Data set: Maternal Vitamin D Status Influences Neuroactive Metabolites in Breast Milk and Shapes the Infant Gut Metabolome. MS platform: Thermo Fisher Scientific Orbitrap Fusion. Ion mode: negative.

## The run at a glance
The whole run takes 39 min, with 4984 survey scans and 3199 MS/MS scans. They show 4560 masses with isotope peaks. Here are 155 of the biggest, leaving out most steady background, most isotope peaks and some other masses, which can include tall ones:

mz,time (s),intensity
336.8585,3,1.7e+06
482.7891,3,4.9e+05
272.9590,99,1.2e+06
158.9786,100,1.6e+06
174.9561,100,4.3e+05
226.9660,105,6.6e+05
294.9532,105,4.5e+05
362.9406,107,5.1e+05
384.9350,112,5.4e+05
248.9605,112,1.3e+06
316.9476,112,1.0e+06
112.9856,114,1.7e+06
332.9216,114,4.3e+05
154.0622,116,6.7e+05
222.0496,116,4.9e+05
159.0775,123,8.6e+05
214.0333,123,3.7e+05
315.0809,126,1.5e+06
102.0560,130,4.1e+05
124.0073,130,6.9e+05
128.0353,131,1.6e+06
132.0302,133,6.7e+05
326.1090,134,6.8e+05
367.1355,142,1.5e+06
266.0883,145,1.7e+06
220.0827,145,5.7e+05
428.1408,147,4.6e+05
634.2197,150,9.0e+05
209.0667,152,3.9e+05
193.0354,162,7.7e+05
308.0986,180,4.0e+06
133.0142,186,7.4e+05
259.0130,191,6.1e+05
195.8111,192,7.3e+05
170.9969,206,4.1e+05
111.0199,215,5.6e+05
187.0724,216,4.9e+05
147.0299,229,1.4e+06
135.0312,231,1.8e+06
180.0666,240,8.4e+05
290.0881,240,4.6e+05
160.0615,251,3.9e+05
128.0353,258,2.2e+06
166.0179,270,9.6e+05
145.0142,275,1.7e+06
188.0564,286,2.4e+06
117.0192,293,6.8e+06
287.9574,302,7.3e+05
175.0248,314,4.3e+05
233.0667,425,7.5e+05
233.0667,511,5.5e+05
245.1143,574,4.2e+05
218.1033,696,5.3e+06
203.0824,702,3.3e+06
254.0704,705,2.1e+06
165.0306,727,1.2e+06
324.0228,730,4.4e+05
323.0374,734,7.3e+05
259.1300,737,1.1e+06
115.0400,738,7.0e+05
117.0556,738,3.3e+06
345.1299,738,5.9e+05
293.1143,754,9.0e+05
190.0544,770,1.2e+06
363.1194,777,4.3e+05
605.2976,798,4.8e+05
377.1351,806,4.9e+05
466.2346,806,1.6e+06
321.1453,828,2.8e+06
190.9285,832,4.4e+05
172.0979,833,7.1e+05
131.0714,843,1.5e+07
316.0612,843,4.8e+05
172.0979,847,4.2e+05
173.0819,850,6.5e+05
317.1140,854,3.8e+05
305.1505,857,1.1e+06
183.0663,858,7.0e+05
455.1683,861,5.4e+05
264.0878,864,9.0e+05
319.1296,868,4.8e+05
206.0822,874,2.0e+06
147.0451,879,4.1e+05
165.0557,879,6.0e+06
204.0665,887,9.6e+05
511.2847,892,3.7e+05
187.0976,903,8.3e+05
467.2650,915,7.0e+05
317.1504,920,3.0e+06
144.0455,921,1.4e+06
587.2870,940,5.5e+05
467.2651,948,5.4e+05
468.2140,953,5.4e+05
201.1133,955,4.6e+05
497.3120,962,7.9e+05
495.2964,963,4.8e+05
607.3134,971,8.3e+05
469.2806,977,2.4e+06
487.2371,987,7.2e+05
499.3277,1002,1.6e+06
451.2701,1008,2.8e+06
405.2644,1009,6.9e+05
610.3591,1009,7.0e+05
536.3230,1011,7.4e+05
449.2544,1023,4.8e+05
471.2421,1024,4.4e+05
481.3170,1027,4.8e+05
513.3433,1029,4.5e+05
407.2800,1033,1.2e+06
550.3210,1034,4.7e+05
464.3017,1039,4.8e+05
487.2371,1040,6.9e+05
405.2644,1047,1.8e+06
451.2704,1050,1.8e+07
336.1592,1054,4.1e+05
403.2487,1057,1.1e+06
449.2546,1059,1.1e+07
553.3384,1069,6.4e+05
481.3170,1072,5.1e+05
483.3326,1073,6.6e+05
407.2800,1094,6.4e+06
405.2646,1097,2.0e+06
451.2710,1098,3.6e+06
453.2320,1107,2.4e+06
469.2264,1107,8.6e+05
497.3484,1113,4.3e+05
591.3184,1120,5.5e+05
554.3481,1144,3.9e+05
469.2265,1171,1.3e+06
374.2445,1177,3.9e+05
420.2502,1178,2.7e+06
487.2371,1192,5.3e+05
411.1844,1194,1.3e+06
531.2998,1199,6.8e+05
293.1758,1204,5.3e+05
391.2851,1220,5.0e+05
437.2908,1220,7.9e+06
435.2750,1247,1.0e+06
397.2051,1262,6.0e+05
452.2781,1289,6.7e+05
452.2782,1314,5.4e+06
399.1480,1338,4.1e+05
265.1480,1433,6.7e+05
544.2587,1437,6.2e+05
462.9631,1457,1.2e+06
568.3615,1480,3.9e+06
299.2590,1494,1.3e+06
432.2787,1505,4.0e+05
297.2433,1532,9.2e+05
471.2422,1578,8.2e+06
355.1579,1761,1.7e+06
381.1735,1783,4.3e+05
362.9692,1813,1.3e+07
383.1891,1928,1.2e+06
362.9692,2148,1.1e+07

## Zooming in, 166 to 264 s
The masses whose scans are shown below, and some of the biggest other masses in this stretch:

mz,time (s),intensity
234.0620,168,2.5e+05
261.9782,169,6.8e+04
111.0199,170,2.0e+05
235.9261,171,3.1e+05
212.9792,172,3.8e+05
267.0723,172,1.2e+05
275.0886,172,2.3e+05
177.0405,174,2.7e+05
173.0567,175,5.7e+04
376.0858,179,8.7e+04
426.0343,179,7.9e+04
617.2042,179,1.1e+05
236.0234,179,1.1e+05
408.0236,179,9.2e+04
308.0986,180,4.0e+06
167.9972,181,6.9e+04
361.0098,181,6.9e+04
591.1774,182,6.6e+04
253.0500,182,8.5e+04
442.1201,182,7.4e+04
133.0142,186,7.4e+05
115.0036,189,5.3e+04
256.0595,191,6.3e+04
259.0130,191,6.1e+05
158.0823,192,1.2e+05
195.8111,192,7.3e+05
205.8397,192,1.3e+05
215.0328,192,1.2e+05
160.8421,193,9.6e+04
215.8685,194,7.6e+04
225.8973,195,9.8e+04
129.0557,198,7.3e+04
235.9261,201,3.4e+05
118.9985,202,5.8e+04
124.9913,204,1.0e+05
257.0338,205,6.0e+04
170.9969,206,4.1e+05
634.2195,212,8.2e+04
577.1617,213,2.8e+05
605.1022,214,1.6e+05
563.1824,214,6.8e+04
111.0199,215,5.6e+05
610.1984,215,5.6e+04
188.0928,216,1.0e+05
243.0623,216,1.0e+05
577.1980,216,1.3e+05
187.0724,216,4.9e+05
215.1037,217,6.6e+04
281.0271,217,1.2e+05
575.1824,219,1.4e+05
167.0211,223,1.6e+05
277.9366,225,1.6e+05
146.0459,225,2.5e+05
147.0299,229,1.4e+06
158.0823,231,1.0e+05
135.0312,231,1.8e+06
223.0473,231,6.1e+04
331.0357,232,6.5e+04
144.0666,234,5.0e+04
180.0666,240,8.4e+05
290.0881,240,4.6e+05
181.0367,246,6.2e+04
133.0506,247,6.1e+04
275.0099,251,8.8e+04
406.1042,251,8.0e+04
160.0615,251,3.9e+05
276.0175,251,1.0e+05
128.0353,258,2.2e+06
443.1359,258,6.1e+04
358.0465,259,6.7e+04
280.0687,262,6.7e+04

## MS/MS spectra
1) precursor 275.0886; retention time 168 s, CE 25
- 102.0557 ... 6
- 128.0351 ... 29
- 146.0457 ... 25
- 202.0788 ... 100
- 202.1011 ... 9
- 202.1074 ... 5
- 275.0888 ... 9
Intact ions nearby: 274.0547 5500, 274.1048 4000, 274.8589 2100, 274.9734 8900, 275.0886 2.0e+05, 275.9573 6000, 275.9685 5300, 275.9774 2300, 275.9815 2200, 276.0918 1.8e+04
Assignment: Losses from the precursor: C5H7NO3 to 146.0457.

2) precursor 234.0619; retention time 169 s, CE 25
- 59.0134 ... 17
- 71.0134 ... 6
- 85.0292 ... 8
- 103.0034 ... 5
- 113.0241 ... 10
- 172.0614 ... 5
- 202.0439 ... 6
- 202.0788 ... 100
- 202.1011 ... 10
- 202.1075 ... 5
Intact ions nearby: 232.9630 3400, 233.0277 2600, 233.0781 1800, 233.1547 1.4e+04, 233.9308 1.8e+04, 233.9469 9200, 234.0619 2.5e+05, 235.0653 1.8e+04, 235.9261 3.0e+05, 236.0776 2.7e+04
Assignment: Peaks explained: 113.0241 C5H5O3-, 59.0134 C2H3O2-. Best ion formula, uncertain: C8H12NO7-. Some main peaks are unassigned, so the spectrum may be mixed.

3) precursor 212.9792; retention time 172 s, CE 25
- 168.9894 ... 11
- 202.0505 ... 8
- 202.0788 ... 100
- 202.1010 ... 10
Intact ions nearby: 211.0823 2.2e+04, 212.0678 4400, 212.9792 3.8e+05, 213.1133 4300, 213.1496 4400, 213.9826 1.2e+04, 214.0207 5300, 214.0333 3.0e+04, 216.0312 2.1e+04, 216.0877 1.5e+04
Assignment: Losses from the precursor: CO2 to 168.9894. The ion is C4F7O2-. Some main peaks are unassigned, so the spectrum may be mixed.

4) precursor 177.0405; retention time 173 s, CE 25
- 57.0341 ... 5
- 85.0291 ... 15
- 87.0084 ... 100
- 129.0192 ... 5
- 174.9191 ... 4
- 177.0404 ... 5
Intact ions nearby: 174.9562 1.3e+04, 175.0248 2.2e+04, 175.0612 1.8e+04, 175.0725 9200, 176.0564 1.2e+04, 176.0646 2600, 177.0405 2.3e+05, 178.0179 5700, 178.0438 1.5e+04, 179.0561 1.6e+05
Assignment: [M-H]- of C6H10O6. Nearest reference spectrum 2-keto-3-deoxy-d-gluconic acid, OCC(O)C(O)CC(=O)C(=O)O; the fit is partial, so an isomer is as likely.

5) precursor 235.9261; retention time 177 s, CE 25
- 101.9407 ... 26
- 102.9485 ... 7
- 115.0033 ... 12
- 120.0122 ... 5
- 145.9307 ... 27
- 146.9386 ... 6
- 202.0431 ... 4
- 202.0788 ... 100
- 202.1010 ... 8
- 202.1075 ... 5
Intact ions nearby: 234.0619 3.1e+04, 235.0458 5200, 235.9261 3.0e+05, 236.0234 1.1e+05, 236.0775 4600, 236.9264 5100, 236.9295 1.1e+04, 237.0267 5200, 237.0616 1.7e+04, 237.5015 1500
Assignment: Reads as inorganic or metal-containing ion.

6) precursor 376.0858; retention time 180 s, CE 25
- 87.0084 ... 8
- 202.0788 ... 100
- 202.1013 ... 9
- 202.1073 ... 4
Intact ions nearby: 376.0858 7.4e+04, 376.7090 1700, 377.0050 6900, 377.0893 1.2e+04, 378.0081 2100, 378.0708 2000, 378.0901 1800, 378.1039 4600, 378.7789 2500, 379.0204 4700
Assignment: The ion is C12H19NNaO11-. This ion alone may not settle the call. Some main peaks are unassigned, so the spectrum may be mixed.

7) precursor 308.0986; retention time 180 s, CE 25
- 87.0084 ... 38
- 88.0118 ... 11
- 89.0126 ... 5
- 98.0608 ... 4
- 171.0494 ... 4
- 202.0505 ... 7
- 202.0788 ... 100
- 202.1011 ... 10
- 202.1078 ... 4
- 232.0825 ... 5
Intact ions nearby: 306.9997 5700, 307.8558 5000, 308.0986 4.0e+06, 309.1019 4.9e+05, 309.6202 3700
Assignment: Fragments: 232.0825 C9H14NO6-, 87.0084 C3H3O3-. The ion is C11H18NO9-. Some main peaks are unassigned, so the spectrum may be mixed.

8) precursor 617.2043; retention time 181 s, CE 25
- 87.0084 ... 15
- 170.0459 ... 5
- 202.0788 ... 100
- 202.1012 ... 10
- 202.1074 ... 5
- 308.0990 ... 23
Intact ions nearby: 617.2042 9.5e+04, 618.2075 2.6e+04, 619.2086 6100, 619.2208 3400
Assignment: Elutes with scan 7, and together they fit one molecule, C11H19NO9, as [M-H]- there and [2M-H]- here. The ion is then C22H37N2O18-.

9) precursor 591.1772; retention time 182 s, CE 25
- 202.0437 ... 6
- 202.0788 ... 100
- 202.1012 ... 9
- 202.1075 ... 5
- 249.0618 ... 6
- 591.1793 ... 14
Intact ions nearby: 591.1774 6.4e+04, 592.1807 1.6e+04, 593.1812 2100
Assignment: Best formula C24H26F2N8O8 as [M-H]-; not identified further.

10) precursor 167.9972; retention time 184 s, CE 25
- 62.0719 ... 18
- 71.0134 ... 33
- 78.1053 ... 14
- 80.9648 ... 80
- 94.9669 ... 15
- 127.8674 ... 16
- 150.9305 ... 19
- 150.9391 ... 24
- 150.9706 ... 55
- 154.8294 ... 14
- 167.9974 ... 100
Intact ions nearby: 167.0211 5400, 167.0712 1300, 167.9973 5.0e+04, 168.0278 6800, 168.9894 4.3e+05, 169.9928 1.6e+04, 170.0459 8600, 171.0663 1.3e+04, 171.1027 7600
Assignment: Losses from the precursor: NH3 to 150.9706. Tentative formulas, best first: C3H6NO5S-, score 0.78. If right, neutral C3H7NO5S, [M-H]-. Assuming C3H6NO5S-: assigned ions: 150.9706 C3H3O5S-, 80.9648 HO3S-, 71.0134 C3H3O2-.

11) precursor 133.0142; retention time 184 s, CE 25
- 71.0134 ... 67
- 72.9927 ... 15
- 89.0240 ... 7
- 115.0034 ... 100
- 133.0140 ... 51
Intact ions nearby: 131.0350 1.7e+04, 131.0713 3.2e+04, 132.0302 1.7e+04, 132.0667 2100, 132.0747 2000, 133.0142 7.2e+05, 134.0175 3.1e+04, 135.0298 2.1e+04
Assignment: The ion is C4H5O5-.

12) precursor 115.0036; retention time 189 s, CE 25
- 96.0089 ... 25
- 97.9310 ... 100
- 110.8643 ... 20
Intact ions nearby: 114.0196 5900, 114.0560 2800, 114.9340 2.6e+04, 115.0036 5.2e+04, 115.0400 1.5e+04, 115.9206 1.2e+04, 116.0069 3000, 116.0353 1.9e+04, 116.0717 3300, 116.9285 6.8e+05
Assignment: Elutes with scan 11, which has this ion among its fragments, so it may be a piece broken off in the ion source. Without that clue: C4H3O4-; most likely C4H4O4 as [M-H]-. No structure assigned.

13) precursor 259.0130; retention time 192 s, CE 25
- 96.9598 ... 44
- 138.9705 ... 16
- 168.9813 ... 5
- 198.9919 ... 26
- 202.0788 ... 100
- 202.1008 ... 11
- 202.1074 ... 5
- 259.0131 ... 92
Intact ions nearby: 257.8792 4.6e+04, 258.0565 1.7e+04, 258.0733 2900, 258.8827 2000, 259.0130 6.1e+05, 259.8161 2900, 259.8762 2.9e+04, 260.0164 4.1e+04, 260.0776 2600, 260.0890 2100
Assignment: Losses from the precursor: C2H4O2 to 198.9919, C6H10O5 to 96.9598. The ion is C6H11O9S-.

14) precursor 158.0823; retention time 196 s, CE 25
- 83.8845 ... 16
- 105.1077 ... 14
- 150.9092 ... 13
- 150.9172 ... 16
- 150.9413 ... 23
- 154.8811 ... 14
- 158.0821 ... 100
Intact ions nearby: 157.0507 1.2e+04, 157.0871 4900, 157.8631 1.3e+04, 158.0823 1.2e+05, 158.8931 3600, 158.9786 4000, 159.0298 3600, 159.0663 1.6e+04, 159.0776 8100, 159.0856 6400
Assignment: Best ion formula, uncertain: C7H12NO3-.

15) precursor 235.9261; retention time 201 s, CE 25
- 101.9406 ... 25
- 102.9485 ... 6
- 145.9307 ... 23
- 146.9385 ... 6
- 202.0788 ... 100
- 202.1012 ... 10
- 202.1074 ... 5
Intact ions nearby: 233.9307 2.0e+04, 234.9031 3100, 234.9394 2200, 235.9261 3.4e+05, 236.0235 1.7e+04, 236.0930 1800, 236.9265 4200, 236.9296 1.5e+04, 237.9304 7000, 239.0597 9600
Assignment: Reads as inorganic or metal-containing ion.

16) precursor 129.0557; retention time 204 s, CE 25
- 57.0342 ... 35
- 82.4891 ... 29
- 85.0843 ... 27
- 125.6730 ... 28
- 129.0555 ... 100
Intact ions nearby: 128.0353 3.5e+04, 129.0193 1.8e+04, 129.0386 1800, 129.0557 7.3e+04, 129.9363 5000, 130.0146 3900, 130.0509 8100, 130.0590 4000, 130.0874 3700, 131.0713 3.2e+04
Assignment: The ion is C6H9O3-. This scan alone may not settle the call.

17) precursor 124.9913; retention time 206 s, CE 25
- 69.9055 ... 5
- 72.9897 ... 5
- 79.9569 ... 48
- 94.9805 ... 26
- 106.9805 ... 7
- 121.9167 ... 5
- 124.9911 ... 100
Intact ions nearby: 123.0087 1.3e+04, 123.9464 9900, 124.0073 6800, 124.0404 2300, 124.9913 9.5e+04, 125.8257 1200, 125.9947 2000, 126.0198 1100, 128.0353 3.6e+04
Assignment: Losses from the precursor: H2O to 106.9805, CH2O to 94.9805. [M-H]- of C2H6O4S, probably Isethionic acid, O=S(=O)(O)CCO.
Possible structures for C2H6O4S [M-H]- (probability):
87% Isethionic acid, O=S(=O)(O)CCO
13% other

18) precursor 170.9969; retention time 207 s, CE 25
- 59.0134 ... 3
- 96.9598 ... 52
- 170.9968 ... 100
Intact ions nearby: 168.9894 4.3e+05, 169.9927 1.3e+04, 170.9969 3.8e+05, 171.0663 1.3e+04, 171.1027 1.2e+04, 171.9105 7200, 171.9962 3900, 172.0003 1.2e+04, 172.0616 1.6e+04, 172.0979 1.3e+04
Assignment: Appears at about the same time as scan 17, and together they fit one molecule, C2H6O4S, as [M-H]- there and [M+HCOO]- here. That would make the ion C3H7O6S-.

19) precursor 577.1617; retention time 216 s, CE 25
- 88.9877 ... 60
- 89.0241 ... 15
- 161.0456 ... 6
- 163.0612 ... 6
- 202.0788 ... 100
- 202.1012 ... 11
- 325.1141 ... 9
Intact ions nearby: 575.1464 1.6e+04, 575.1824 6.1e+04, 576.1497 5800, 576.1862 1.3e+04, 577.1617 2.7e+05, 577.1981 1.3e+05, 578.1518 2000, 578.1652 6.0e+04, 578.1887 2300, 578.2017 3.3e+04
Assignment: Not annotated.

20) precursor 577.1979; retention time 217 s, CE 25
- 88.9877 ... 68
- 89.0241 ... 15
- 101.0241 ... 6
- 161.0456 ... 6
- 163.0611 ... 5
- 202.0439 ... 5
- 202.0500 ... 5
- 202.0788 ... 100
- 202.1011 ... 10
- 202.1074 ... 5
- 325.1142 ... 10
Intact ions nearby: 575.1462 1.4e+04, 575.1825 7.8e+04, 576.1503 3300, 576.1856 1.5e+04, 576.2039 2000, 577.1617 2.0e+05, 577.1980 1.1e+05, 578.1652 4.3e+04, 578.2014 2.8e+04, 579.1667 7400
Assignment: Tentative formulas, best first: C26H33N4O9S-, score 0.09. The spectrum may be mixed.

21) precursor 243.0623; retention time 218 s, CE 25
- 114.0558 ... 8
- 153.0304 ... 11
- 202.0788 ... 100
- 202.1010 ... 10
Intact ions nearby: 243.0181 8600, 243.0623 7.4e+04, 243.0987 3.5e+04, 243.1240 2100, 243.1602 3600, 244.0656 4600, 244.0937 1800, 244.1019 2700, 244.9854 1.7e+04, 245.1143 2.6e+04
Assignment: Unknown.

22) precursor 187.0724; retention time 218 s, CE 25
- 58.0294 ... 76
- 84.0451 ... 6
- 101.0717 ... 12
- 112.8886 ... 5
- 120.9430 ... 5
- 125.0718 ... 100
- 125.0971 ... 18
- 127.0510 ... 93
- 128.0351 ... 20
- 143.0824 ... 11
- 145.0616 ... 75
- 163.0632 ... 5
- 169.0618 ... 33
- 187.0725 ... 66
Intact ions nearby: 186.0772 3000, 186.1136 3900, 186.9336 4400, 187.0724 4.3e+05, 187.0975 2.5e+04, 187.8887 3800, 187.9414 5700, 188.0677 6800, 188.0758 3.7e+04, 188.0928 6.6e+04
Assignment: Losses: C5H7NO3 (pyroglutamic acid) to 58.0294. [M-H]-, C7H12N2O4, CC(=O)NC(CCC(N)=O)C(=O)O, Aceglutamide [level 2]

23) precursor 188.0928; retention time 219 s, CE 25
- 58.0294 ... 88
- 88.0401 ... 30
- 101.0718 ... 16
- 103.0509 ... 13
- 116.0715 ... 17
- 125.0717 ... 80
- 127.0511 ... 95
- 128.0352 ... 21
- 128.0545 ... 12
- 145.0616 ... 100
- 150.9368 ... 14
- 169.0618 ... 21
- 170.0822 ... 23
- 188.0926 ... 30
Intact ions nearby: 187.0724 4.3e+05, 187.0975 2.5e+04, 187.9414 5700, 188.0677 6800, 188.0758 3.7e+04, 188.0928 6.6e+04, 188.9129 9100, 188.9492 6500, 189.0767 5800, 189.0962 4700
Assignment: Losses from the precursor: H2O to 170.0822. Fragment formulas: 170.0822 C8H12NO3-, 128.0352 C5H6NO3-, 88.0401 C3H6NO2-, 58.0294 C2H4NO-. Best ion formula, uncertain: C8H14NO4-. Some main peaks are unassigned, so the spectrum may be mixed.

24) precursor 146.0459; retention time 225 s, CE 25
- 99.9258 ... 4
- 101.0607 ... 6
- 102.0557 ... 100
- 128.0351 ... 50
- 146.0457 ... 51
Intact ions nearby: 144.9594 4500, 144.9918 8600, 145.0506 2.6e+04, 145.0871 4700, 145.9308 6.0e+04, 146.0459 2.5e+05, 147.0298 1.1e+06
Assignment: Fragments: 128.0351 C5H6NO3-, 102.0557 C4H8NO2-. Best formula C5H9NO4 as [M-H]-; not identified further.

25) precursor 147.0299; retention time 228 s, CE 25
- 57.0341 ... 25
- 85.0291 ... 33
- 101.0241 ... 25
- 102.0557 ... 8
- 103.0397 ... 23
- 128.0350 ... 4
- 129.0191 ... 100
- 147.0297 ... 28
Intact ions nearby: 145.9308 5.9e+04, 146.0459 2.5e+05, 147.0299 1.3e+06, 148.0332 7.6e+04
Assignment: [M-H]-, C5H8O5, O=C(O)CCC(O)C(=O)O, 2-Hydroxyglutaric acid [level 2] The spectrum does not separate it from 3-Hydroxyglutaric acid (O=C(O)CC(O)CC(=O)O).

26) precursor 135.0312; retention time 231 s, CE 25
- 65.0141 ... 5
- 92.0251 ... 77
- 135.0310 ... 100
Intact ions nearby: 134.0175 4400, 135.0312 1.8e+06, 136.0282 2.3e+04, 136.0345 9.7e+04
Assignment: Assigned ions: 92.0251 C4H2N3-, 65.0141 C3HN2-. C5H3N4O-; most likely C5H4N4O as [M-H]-. No structure assigned.
Possible structures for C5H4N4O [M-H]- (probability):
26% Hypoxanthine, Oc1ncnc2nc[nH]c12
16% Allopurinol, Oc1ncnc2n[nH]cc12
5% 2-Hydroxypurine, O=c1ncc2[nH]cnc2[nH]1
53% other

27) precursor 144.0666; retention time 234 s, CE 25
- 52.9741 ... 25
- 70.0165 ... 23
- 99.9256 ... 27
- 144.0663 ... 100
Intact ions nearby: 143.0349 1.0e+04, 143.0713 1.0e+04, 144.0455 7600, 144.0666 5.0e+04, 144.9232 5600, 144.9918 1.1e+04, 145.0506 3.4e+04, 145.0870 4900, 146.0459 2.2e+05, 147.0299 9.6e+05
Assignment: The ion is C6H10NO3-.

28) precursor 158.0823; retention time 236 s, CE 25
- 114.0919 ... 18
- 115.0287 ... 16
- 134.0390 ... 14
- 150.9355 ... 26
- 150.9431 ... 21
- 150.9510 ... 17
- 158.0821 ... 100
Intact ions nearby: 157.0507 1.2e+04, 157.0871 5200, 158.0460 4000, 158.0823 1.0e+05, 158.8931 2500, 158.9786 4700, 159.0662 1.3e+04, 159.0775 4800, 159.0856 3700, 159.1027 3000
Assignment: Losses from the precursor: CO2 to 114.0919. C7H12NO3-; most likely C7H13NO3 as [M-H]-. No structure assigned.

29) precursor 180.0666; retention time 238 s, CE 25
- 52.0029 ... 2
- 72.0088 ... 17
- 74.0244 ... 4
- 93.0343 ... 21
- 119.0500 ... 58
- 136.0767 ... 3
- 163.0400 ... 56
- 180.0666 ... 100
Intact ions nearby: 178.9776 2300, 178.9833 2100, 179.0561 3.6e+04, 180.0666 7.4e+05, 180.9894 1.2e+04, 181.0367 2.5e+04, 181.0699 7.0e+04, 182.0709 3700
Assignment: Losses from the precursor: NH3 to 163.0400. Fragments: 163.0400 C9H7O3-, 119.0500 C8H7O-. [M-H]- of C9H11NO3, probably Tyrosine, NC(Cc1ccc(O)cc1)C(=O)O.
Possible structures for C9H11NO3 [M-H]- (probability):
90% Tyrosine, NC(Cc1ccc(O)cc1)C(=O)O
3% 2-amino-3-(6-oxocyclohexa-2,4-dien-1-yl)propanoic acid, NC(CC1C=CC=CC1=O)C(=O)O
7% other

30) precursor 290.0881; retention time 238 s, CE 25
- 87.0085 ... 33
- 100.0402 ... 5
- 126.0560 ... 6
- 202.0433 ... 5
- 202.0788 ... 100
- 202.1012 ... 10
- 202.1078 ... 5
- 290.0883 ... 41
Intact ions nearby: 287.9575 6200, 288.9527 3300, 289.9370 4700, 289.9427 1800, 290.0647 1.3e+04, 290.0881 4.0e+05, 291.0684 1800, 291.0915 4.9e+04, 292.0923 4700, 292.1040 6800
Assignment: Losses from the precursor: C8H13NO5 to 87.0085. The ion is C11H16NO8-. This ion alone may not settle the call. Some main peaks are unassigned, so the spectrum may be mixed.

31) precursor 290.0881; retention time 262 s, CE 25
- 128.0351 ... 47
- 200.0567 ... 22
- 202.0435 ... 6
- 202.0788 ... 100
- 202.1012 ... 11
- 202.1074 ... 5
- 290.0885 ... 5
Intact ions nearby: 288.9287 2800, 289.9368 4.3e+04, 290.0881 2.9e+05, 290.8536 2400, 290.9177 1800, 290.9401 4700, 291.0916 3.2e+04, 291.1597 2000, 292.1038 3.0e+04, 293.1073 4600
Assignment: Losses from the precursor: C6H10O5 to 128.0351. Best ion formula, uncertain: C11H16NO8-. The call may need more than this one scan. Some main peaks are unassigned, so the spectrum may be mixed.

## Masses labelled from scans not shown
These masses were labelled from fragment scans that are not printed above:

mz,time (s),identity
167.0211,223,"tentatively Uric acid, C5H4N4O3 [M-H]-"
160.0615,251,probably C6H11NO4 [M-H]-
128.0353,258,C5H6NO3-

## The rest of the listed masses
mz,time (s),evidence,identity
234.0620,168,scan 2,tentatively C8H12NO7- (the spectrum may be mixed)
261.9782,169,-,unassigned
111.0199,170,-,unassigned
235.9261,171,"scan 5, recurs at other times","probably an inorganic or metal-containing ion (perhaps background, or a peak's tail)"
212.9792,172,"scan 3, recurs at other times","probably C4F7O2- (the spectrum may be mixed) (perhaps background, or a peak's tail)"
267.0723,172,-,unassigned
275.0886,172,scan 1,unassigned
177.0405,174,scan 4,"tentatively 2-keto-3-deoxy-d-gluconic acid or an isomer, C6H10O6 [M-H]-"
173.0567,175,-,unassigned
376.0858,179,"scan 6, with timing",probably [M-H+HCOONa]- of the molecule that gives 308.0986 (C11H19NO9)
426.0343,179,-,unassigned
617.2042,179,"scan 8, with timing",probably [2M-H]- of the molecule that gives 308.0986 (C11H19NO9)
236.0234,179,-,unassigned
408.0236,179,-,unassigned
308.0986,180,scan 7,"probably C11H18NO9- (the spectrum may be mixed), which with 376.0858 and 617.2042 fits [M-H]- of C11H19NO9"
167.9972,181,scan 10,unassigned
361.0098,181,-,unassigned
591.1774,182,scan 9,probably C24H26F2N8O8 [M-H]-
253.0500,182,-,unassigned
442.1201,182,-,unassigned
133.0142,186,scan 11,C4H5O5-
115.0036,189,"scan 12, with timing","C4H3O4-, probably an in-source fragment of the molecule that gives 133.0142 (C4H5O5-)"
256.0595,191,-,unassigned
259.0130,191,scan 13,probably C6H11O9S-
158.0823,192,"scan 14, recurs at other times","tentatively C7H12NO3- (perhaps background, or a peak's tail)"
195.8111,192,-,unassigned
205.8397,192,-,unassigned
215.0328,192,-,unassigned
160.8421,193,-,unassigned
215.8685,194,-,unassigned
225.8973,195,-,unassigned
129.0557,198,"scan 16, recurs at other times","probably C6H9O3- (perhaps background, or a peak's tail)"
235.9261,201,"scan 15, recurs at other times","probably an inorganic or metal-containing ion (perhaps background, or a peak's tail)"
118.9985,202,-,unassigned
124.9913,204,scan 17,"likely Isethionic acid, C2H6O4S [M-H]-"
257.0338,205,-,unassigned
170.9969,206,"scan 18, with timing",probably [M+HCOO]- of the molecule that gives 124.9913 (likely Isethionic acid)
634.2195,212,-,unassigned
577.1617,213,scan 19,unassigned
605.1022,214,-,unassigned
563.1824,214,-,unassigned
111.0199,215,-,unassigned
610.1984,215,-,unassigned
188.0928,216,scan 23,tentatively C8H14NO4- (the spectrum may be mixed)
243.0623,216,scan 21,unassigned
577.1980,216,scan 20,unassigned
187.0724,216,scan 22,"putatively Aceglutamide, C7H12N2O4 [M-H]-"
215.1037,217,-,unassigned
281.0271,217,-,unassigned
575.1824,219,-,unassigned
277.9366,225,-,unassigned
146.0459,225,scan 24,probably C5H9NO4 [M-H]-
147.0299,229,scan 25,"putatively 2-Hydroxyglutaric acid or an isomer, C5H8O5 [M-H]-"
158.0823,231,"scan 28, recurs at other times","probably C7H13NO3 [M-H]- (perhaps background, or a peak's tail)"
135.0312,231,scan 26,probably C5H4N4O [M-H]-
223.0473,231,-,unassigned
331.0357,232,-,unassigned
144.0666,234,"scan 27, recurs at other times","probably C6H10NO3- (perhaps background, or a peak's tail)"
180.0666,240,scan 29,"likely Tyrosine, C9H11NO3 [M-H]-"
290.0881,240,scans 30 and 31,probably C11H16NO8- (the spectrum may be mixed)
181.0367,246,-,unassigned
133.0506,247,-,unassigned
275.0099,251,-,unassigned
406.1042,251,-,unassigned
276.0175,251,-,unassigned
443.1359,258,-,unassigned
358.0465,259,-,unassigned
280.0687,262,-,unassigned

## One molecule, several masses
- At 180 s, 3 masses probably come from one molecule, C11H19NO9: 308.0986 [M-H]-, 376.0858 [M-H+HCOONa]- and 617.2042 [2M-H]-.
- At 204 s, 2 masses probably come from one molecule, likely Isethionic acid (C2H6O4S): 124.9913 [M-H]- and 170.9969 [M+HCOO]-.